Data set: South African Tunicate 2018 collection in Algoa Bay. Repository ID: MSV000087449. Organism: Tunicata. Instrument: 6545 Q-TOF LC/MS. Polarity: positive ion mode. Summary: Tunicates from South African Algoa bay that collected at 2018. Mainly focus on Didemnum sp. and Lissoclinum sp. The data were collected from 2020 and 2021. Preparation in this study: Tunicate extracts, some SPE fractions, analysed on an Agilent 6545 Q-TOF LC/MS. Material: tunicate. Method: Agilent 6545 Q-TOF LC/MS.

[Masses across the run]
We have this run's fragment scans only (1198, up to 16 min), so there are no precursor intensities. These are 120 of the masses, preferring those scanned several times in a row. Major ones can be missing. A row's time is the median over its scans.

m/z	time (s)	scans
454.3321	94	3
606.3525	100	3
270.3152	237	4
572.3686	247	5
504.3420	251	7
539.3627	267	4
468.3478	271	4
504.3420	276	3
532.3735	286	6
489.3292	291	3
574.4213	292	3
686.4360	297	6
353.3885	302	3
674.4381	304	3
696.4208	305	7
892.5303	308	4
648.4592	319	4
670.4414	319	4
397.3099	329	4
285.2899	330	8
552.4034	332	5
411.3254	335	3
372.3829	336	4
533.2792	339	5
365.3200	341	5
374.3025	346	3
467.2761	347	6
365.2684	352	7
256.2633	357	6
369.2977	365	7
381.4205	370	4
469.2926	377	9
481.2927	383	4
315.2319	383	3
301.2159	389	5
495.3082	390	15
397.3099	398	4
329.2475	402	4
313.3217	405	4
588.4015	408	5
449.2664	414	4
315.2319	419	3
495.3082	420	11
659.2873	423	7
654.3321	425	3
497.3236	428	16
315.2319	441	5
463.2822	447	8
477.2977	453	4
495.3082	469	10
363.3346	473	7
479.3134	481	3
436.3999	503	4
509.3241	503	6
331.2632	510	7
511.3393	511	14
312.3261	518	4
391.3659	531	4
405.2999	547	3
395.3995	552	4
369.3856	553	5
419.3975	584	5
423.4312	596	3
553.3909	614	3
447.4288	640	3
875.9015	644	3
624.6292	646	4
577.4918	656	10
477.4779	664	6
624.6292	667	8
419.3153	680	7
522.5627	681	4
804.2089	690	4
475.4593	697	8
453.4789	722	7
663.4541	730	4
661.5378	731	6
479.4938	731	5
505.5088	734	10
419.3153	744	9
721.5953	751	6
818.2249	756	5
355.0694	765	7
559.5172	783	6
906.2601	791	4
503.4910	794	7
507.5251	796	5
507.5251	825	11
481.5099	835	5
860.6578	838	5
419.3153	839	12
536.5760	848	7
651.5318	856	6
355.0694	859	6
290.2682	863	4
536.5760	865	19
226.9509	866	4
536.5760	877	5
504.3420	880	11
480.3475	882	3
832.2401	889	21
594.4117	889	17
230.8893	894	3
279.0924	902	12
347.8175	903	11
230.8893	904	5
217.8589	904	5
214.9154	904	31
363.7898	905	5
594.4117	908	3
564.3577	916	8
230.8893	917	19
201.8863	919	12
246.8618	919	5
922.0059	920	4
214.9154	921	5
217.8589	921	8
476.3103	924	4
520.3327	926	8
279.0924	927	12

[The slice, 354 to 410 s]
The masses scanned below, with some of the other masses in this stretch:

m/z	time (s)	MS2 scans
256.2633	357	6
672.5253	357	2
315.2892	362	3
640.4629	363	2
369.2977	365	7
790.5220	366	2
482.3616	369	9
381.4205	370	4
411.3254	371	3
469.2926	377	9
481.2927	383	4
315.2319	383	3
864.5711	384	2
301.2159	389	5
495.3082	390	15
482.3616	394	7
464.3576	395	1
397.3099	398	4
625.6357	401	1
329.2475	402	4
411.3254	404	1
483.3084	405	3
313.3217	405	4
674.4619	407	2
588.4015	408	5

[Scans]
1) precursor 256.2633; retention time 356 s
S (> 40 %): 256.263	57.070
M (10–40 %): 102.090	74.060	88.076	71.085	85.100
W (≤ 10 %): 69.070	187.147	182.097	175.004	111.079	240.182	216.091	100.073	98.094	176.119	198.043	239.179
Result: [M+H]+ of C16H33NO; a weak lead is Palmitamide, CCCCCCCCCCCCCCCC(N)=O or something close to it. A better scan would help confirm this.
Peak assignments: 57.070 C4H9+; 69.070 C5H9+; 71.085 C5H11+; 74.060 C3H8NO+; 102.090 C5H12NO+; 111.079 C7H11O+; 256.263 C16H34NO+ (precursor)
Ranked candidates for C16H33NO [M+H]+: Palmitamide, CCCCCCCCCCCCCCCC(N)=O, p=0.35; none of these, p=0.65

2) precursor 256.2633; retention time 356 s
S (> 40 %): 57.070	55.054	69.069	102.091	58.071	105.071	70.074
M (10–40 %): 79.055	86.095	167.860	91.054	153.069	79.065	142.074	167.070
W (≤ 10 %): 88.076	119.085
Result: [M+H]+ of C16H33NO; a weak lead is Palmitamide, CCCCCCCCCCCCCCCC(N)=O or something close to it.
Peak assignments: 55.054 C4H7+; 57.070 C4H9+; 69.069 C5H9+; 79.055 C6H7+; 88.076 C4H10NO+; 102.091 C5H12NO+
Ranked candidates for C16H33NO [M+H]+: Palmitamide, CCCCCCCCCCCCCCCC(N)=O, p=0.39; none of these, p=0.61

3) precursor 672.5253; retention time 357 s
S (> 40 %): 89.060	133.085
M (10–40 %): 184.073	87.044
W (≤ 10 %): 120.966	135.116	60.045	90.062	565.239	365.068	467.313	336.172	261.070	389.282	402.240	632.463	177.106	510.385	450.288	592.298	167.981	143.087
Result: Ion C34H74NO11+, likely [M+NH4]+ of C34H70O11; structure open. Likely class: Organooxygen compounds.
Peak assignments: 87.044 C4H7O2+; 89.060 C4H9O2+; 133.085 C6H13O3+; 135.116 C10H15+
Ranked candidates for C34H70O11 [M+NH4]+: CCCCCCCCCCCCCCOCCOCCOCCOCCOCCOCCOCCOCCOCCOCCO, p=0.21; none of these, p=0.79

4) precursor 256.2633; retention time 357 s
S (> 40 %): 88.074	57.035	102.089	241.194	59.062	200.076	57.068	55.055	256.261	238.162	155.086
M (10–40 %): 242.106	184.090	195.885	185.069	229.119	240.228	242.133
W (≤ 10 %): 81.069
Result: Composition C16H34NO+; not identified further. A better scan would help confirm this. Some main peaks are unassigned, so the spectrum may be mixed.

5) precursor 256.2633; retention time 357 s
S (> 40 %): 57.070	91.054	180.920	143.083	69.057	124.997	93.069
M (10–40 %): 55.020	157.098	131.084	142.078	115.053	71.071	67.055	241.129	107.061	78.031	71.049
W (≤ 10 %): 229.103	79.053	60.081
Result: Best ion formula, uncertain: C16H34NO+.

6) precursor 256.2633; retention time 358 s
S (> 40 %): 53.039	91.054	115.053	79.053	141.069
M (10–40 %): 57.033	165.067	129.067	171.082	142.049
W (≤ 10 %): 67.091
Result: Best ion formula, uncertain: C16H34NO+.

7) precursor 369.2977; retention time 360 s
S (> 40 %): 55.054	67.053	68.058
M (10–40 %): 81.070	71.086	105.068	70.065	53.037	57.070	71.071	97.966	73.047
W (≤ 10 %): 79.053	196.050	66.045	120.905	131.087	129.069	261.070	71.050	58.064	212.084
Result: Fragments with one fitting formula: 129.069 C10H9+, 81.070 C6H9+, 71.086 C5H11+, 70.065 C4H8N+, 67.053 C5H7+, 58.064 C3H8N+, 57.070 C4H9+, 55.054 C4H7+. No formula scored well. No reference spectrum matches.

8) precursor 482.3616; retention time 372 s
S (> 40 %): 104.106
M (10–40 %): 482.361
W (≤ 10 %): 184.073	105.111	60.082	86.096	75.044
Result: C24H52NO6P, seen as [M+H]+: LPC O-16:0. The spectrum does not separate it from PC O-16:0. Compound class: ether lysophosphatidylcholine.
Peak assignments: 75.044 C3H7O2+; 86.096 C5H12N+; 104.106 C5H14NO+; 184.073 C5H15NO4P+; 482.361 C24H53NO6P+ (precursor)

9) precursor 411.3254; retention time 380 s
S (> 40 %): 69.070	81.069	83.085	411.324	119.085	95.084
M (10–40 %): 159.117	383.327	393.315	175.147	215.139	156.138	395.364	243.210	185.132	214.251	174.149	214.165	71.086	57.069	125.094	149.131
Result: Best ion formula, uncertain: C28H43O2+.
Peak assignments: 57.069 C4H9+; 69.070 C5H9+; 71.086 C5H11+; 81.069 C6H9+; 83.085 C6H11+; 95.084 C7H11+; 119.085 C9H11+; 149.131 C11H17+; 159.117 C12H15+; 175.147 C13H19+; 185.132 C14H17+; 243.210 C18H27+; 393.315 C28H41O+ loss of H2O; 411.324 C28H43O2+ (precursor)

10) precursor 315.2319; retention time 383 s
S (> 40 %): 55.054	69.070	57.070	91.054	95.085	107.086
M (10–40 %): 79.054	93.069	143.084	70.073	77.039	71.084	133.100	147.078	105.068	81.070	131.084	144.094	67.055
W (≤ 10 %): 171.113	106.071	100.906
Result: Composition C21H31O2+; not identified further.
Peak assignments: 55.054 C4H7+; 57.070 C4H9+; 67.055 C5H7+; 69.070 C5H9+; 71.084 C5H11+; 79.054 C6H7+; 81.070 C6H9+; 91.054 C7H7+; 93.069 C7H9+; 95.085 C7H11+; 105.068 C8H9+; 107.086 C8H11+; 131.084 C10H11+; 133.100 C10H13+; 143.084 C11H11+

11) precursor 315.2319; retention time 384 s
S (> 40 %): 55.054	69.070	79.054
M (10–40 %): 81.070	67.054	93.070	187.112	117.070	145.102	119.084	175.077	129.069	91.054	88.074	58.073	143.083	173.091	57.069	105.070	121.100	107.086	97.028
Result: Composition C21H31O2+; not identified further.
Peak assignments: 55.054 C4H7+; 57.069 C4H9+; 67.054 C5H7+; 69.070 C5H9+; 79.054 C6H7+; 81.070 C6H9+; 91.054 C7H7+; 93.070 C7H9+; 97.028 C5H5O2+; 105.070 C8H9+; 107.086 C8H11+; 117.070 C9H9+; 121.100 C9H13+; 129.069 C10H9+

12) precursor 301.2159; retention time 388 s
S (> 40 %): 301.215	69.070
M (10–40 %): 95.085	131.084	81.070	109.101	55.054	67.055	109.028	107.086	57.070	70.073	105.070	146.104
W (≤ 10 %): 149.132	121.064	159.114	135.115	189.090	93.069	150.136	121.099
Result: Composition C20H29O2+; not identified further.
Peak assignments: 55.054 C4H7+; 57.070 C4H9+; 67.055 C5H7+; 69.070 C5H9+; 81.070 C6H9+; 93.069 C7H9+; 95.085 C7H11+; 105.070 C8H9+; 107.086 C8H11+; 109.028 C6H5O2+; 109.101 C8H13+; 121.064 C8H9O+; 135.115 C10H15+; 149.132 C11H17+; 189.090 C12H13O2+; 301.215 C20H29O2+ (precursor)
Ranked candidates for C20H28O2 [M+H]+: CC1(C)CCCC2(C)C1CCC13CC4OC=CC41C(=O)CC23, p=0.06; C=C1CCC2C(C)(C)CCCC2(C)C1Cc1occc1C=O, p=0.06; CC1(C)CCCC2(C)C3CC(=O)C4=CCOC=C4C3CCC12, p=0.05; Marginatone, CC1(C)CCCC2(C)C1CCC1(C)c3occc3C(=O)CC12, p=0.05; CC1(C)CCCC2(C)C1CCC13CC4(C=COC41)C(=O)CC23, p=0.04; none of these, p=0.74

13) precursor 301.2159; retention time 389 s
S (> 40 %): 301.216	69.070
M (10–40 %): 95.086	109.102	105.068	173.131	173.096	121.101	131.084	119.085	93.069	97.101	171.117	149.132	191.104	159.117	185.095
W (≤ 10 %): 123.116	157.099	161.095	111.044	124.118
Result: Composition C20H29O2+; not identified further.
Peak assignments: 69.070 C5H9+; 93.069 C7H9+; 95.086 C7H11+; 97.101 C7H13+; 111.044 C6H7O2+; 119.085 C9H11+; 121.101 C9H13+; 123.116 C9H15+; 131.084 C10H11+; 149.132 C11H17+; 157.099 C12H13+; 159.117 C12H15+; 161.095 C11H13O+; 173.131 C13H17+; 185.095 C13H13O+; 301.216 C20H29O2+ (precursor)

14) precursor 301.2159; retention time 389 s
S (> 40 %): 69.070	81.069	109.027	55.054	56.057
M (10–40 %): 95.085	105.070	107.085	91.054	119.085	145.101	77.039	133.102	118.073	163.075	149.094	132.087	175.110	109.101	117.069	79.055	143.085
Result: Ion C20H29O2+, likely [M+H]+ of C20H28O2; structure open.
Peak assignments: 55.054 C4H7+; 69.070 C5H9+; 77.039 C6H5+; 81.069 C6H9+; 91.054 C7H7+; 95.085 C7H11+; 105.070 C8H9+; 107.085 C8H11+; 109.027 C6H5O2+; 109.101 C8H13+; 117.069 C9H9+; 119.085 C9H11+; 143.085 C11H11+; 145.101 C11H13+; 149.094 C10H13O+; 163.075 C10H11O2+
Ranked candidates for C20H28O2 [M+H]+: CC1(C)CCCC2(C)C3CC(=O)C4=CCOC=C4C3CCC12, p=0.05; Villosin, C=C1CCC2C(C)(C)CCCC2(C)C1C=CC1=CCOC1=O, p=0.04; CC1(C)CCCC2(C)C3CCc4ccoc4C(=O)C3CCC12, p=0.04; C=C1CCC2C(C)(C)CCCC2(C)C1Cc1occc1C=O, p=0.03; none of these, p=0.84

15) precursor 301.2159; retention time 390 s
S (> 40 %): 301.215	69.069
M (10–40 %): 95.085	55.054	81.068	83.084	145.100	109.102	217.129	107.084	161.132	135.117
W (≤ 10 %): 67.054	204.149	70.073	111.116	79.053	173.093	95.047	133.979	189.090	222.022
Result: Composition C20H29O2+; not identified further.
Peak assignments: 55.054 C4H7+; 67.054 C5H7+; 69.069 C5H9+; 79.053 C6H7+; 83.084 C6H11+; 95.085 C7H11+; 107.084 C8H11+; 109.102 C8H13+; 111.116 C8H15+; 145.100 C11H13+; 161.132 C12H17+; 189.090 C12H13O2+; 204.149 C14H20O+•; 301.215 C20H29O2+ (precursor)
Ranked candidates for C20H28O2 [M+H]+: CC(C=CC1CC1C=CC1=C(C)CCCC1(C)C)=CC(=O)O, p=0.09; CC1=CC(=O)OC1=CC1=C(C)CCC2C(C)(C)CCCC12C, p=0.04; none of these, p=0.87

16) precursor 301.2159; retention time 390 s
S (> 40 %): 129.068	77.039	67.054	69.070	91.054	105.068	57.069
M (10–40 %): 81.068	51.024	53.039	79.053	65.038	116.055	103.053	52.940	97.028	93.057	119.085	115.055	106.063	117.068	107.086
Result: Composition C20H29O2+; not identified further.
Peak assignments: 51.024 C4H3+; 53.039 C4H5+; 57.069 C4H9+; 65.038 C5H5+; 67.054 C5H7+; 69.070 C5H9+; 77.039 C6H5+; 79.053 C6H7+; 91.054 C7H7+; 97.028 C5H5O2+; 107.086 C8H11+; 115.055 C9H7+; 119.085 C9H11+; 129.068 C10H9+
Ranked candidates: Methandrostenolone, CC12C=CC(=O)C=C1CCC1C2CCC2(C)C1CCC2(C)O as [M+H]+, p=0.26; Prostaglandin A1, CCCCCC(O)C=CC1C=CC(=O)C1CCCCCCC(=O)O as [M+H-2H2O]+, p=0.03; none of these, p=0.71

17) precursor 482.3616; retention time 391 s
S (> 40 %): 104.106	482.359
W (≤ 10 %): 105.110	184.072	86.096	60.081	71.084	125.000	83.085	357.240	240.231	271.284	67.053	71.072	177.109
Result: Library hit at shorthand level: LPC O-16:0 | C24H52NO6P | [M+H]+. Belongs to ether lysophosphatidylcholine.
Peak assignments: 60.081 C3H10N+; 86.096 C5H12N+; 104.106 C5H14NO+; 125.000 C2H6O4P+; 184.072 C5H15NO4P+; 482.359 C24H53NO6P+ (precursor)

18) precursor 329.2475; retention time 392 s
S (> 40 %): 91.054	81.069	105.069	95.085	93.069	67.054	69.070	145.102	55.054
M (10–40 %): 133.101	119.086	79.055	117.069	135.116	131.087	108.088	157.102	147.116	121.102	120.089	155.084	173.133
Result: Composition C22H33O2+; not identified further. Likely class: Fatty Acyls.
Peak assignments: 55.054 C4H7+; 67.054 C5H7+; 69.070 C5H9+; 79.055 C6H7+; 81.069 C6H9+; 91.054 C7H7+; 93.069 C7H9+; 95.085 C7H11+; 105.069 C8H9+; 117.069 C9H9+; 119.086 C9H11+; 133.101 C10H13+; 135.116 C10H15+; 147.116 C11H15+; 155.084 C12H11+

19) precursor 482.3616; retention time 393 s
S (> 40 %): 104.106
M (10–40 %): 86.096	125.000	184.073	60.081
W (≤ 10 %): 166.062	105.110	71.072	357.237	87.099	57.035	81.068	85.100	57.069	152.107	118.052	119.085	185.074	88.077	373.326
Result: Level 3: C24H52NO6P | [M+H]+ | LPC O-16:0 or isomer. Compound class: ether lysophosphatidylcholine.
Peak assignments: 57.069 C4H9+; 60.081 C3H10N+; 86.096 C5H12N+; 104.106 C5H14NO+; 125.000 C2H6O4P+; 184.073 C5H15NO4P+

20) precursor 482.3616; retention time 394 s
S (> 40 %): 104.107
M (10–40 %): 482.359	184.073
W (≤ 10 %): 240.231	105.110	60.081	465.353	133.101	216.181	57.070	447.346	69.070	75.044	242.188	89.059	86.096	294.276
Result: [M+H]+ of C24H52NO6P. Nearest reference: LPC O-16:0; the fit is partial. The isomer PC O-16:0 fits about as well. Class: ether lysophosphatidylcholine.
Peak assignments: 57.070 C4H9+; 60.081 C3H10N+; 75.044 C3H7O2+; 86.096 C5H12N+; 104.107 C5H14NO+; 184.073 C5H15NO4P+; 482.359 C24H53NO6P+ (precursor)

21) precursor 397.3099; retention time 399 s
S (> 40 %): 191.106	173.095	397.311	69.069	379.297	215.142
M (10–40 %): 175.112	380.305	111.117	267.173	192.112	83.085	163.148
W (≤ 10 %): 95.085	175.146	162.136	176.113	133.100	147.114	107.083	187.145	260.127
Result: Composition C27H41O2+; not identified further. Likely class: Steroids and steroid derivatives.
Peak assignments: 69.069 C5H9+; 83.085 C6H11+; 95.085 C7H11+; 111.117 C8H15+; 133.100 C10H13+; 163.148 C12H19+; 173.095 C12H13O+; 191.106 C12H15O2+; 215.142 C15H19O+; 267.173 C19H23O+; 379.297 C27H39O+ loss of H2O; 380.305 C27H40O+•; 397.311 C27H41O2+ (precursor)

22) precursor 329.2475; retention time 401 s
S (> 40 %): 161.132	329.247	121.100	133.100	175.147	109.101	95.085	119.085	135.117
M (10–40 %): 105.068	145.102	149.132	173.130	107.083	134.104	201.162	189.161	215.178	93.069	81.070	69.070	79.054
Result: Composition C22H33O2+; not identified further.
Peak assignments: 69.070 C5H9+; 79.054 C6H7+; 81.070 C6H9+; 93.069 C7H9+; 95.085 C7H11+; 105.068 C8H9+; 109.101 C8H13+; 119.085 C9H11+; 121.100 C9H13+; 133.100 C10H13+; 135.117 C10H15+; 149.132 C11H17+; 161.132 C12H17+; 175.147 C13H19+; 201.162 C15H21+; 215.178 C16H23+; 329.247 C22H33O2+ (precursor)

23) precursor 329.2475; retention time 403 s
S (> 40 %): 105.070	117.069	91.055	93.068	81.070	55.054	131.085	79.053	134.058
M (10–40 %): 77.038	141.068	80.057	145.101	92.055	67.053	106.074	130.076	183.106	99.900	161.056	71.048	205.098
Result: Composition C22H33O2+; not identified further.
Peak assignments: 55.054 C4H7+; 67.053 C5H7+; 71.048 C4H7O+; 77.038 C6H5+; 79.053 C6H7+; 81.070 C6H9+; 105.070 C8H9+; 117.069 C9H9+; 131.085 C10H11+; 141.068 C11H9+; 145.101 C11H13+

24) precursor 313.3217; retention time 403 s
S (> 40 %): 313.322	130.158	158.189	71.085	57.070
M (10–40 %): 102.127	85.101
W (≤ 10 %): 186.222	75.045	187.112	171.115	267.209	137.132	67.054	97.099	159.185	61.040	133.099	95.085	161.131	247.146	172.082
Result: Ion C19H41N2O+, likely [M+H]+ of C19H40N2O; structure open. Likely class: Organic carbonic acids and derivatives.
Peak assignments: 57.070 C4H9+; 67.054 C5H7+; 71.085 C5H11+; 85.101 C6H13+; 95.085 C7H11+; 102.127 C6H16N+; 130.158 C8H20N+; 137.132 C10H17+; 158.189 C10H24N+; 159.185 C9H23N2+; 313.322 C19H41N2O+ (precursor)
Ranked candidates for C19H40N2O [M+H]+: 1-decyl-3-octylurea, CCCCCCCCCCNC(=O)NCCCCCCCC, p=0.50; none of these, p=0.50

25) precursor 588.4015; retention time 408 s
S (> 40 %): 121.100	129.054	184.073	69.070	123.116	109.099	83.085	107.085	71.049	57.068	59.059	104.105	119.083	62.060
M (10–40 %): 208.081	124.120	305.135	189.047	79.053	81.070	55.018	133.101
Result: [M+H]+ of LPC 23:3, C31H58NO7P (rule-based lipid annotation).
Peak assignments: 55.018 C3H3O+; 62.060 C2H8NO+; 69.070 C5H9+; 71.049 C4H7O+; 81.070 C6H9+; 83.085 C6H11+; 107.085 C8H11+; 121.100 C9H13+; 123.116 C9H15+; 129.054 C6H9O3+; 133.101 C10H13+; 184.073 C5H15NO4P+

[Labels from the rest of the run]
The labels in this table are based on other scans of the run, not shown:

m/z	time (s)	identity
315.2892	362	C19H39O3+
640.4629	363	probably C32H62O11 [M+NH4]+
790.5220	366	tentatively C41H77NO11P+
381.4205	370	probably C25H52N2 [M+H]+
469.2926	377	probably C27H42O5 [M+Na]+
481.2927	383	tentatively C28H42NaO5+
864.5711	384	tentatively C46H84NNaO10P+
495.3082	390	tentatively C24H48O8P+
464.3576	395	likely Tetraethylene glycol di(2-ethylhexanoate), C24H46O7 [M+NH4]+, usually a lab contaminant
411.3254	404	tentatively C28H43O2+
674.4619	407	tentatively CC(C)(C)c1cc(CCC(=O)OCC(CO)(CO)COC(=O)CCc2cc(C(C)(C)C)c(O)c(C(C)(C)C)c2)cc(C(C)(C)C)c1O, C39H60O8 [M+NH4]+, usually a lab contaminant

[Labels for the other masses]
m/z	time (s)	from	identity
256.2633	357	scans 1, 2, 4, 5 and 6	tentatively Palmitamide or an isomer, C16H33NO [M+H]+, usually a lab contaminant
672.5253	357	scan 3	probably C34H70O11 [M+NH4]+
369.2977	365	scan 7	unlabelled
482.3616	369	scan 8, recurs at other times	putatively LPC O-16:0 or an isomer, C24H52NO6P [M+H]+ (perhaps background, or a peak's tail)
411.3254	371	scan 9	tentatively C28H43O2+
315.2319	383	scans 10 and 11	C21H31O2+
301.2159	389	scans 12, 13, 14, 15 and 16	probably C20H28O2 [M+H]+
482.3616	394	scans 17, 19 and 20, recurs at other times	putatively LPC O-16:0, C24H52NO6P [M+H]+ (perhaps background, or a peak's tail)
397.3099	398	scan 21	C27H41O2+
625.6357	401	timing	probably [2M+H]+ of the molecule that gives 313.3217 (C19H40N2O)
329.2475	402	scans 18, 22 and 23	C22H33O2+
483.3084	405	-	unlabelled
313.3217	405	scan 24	probably C19H40N2O [M+H]+
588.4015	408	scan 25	LPC 23:3, C31H58NO7P [M+H]+

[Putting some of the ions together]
- At 405 s, 2 masses probably come from one molecule, C19H40N2O: 313.3217 [M+H]+ and 625.6357 [2M+H]+.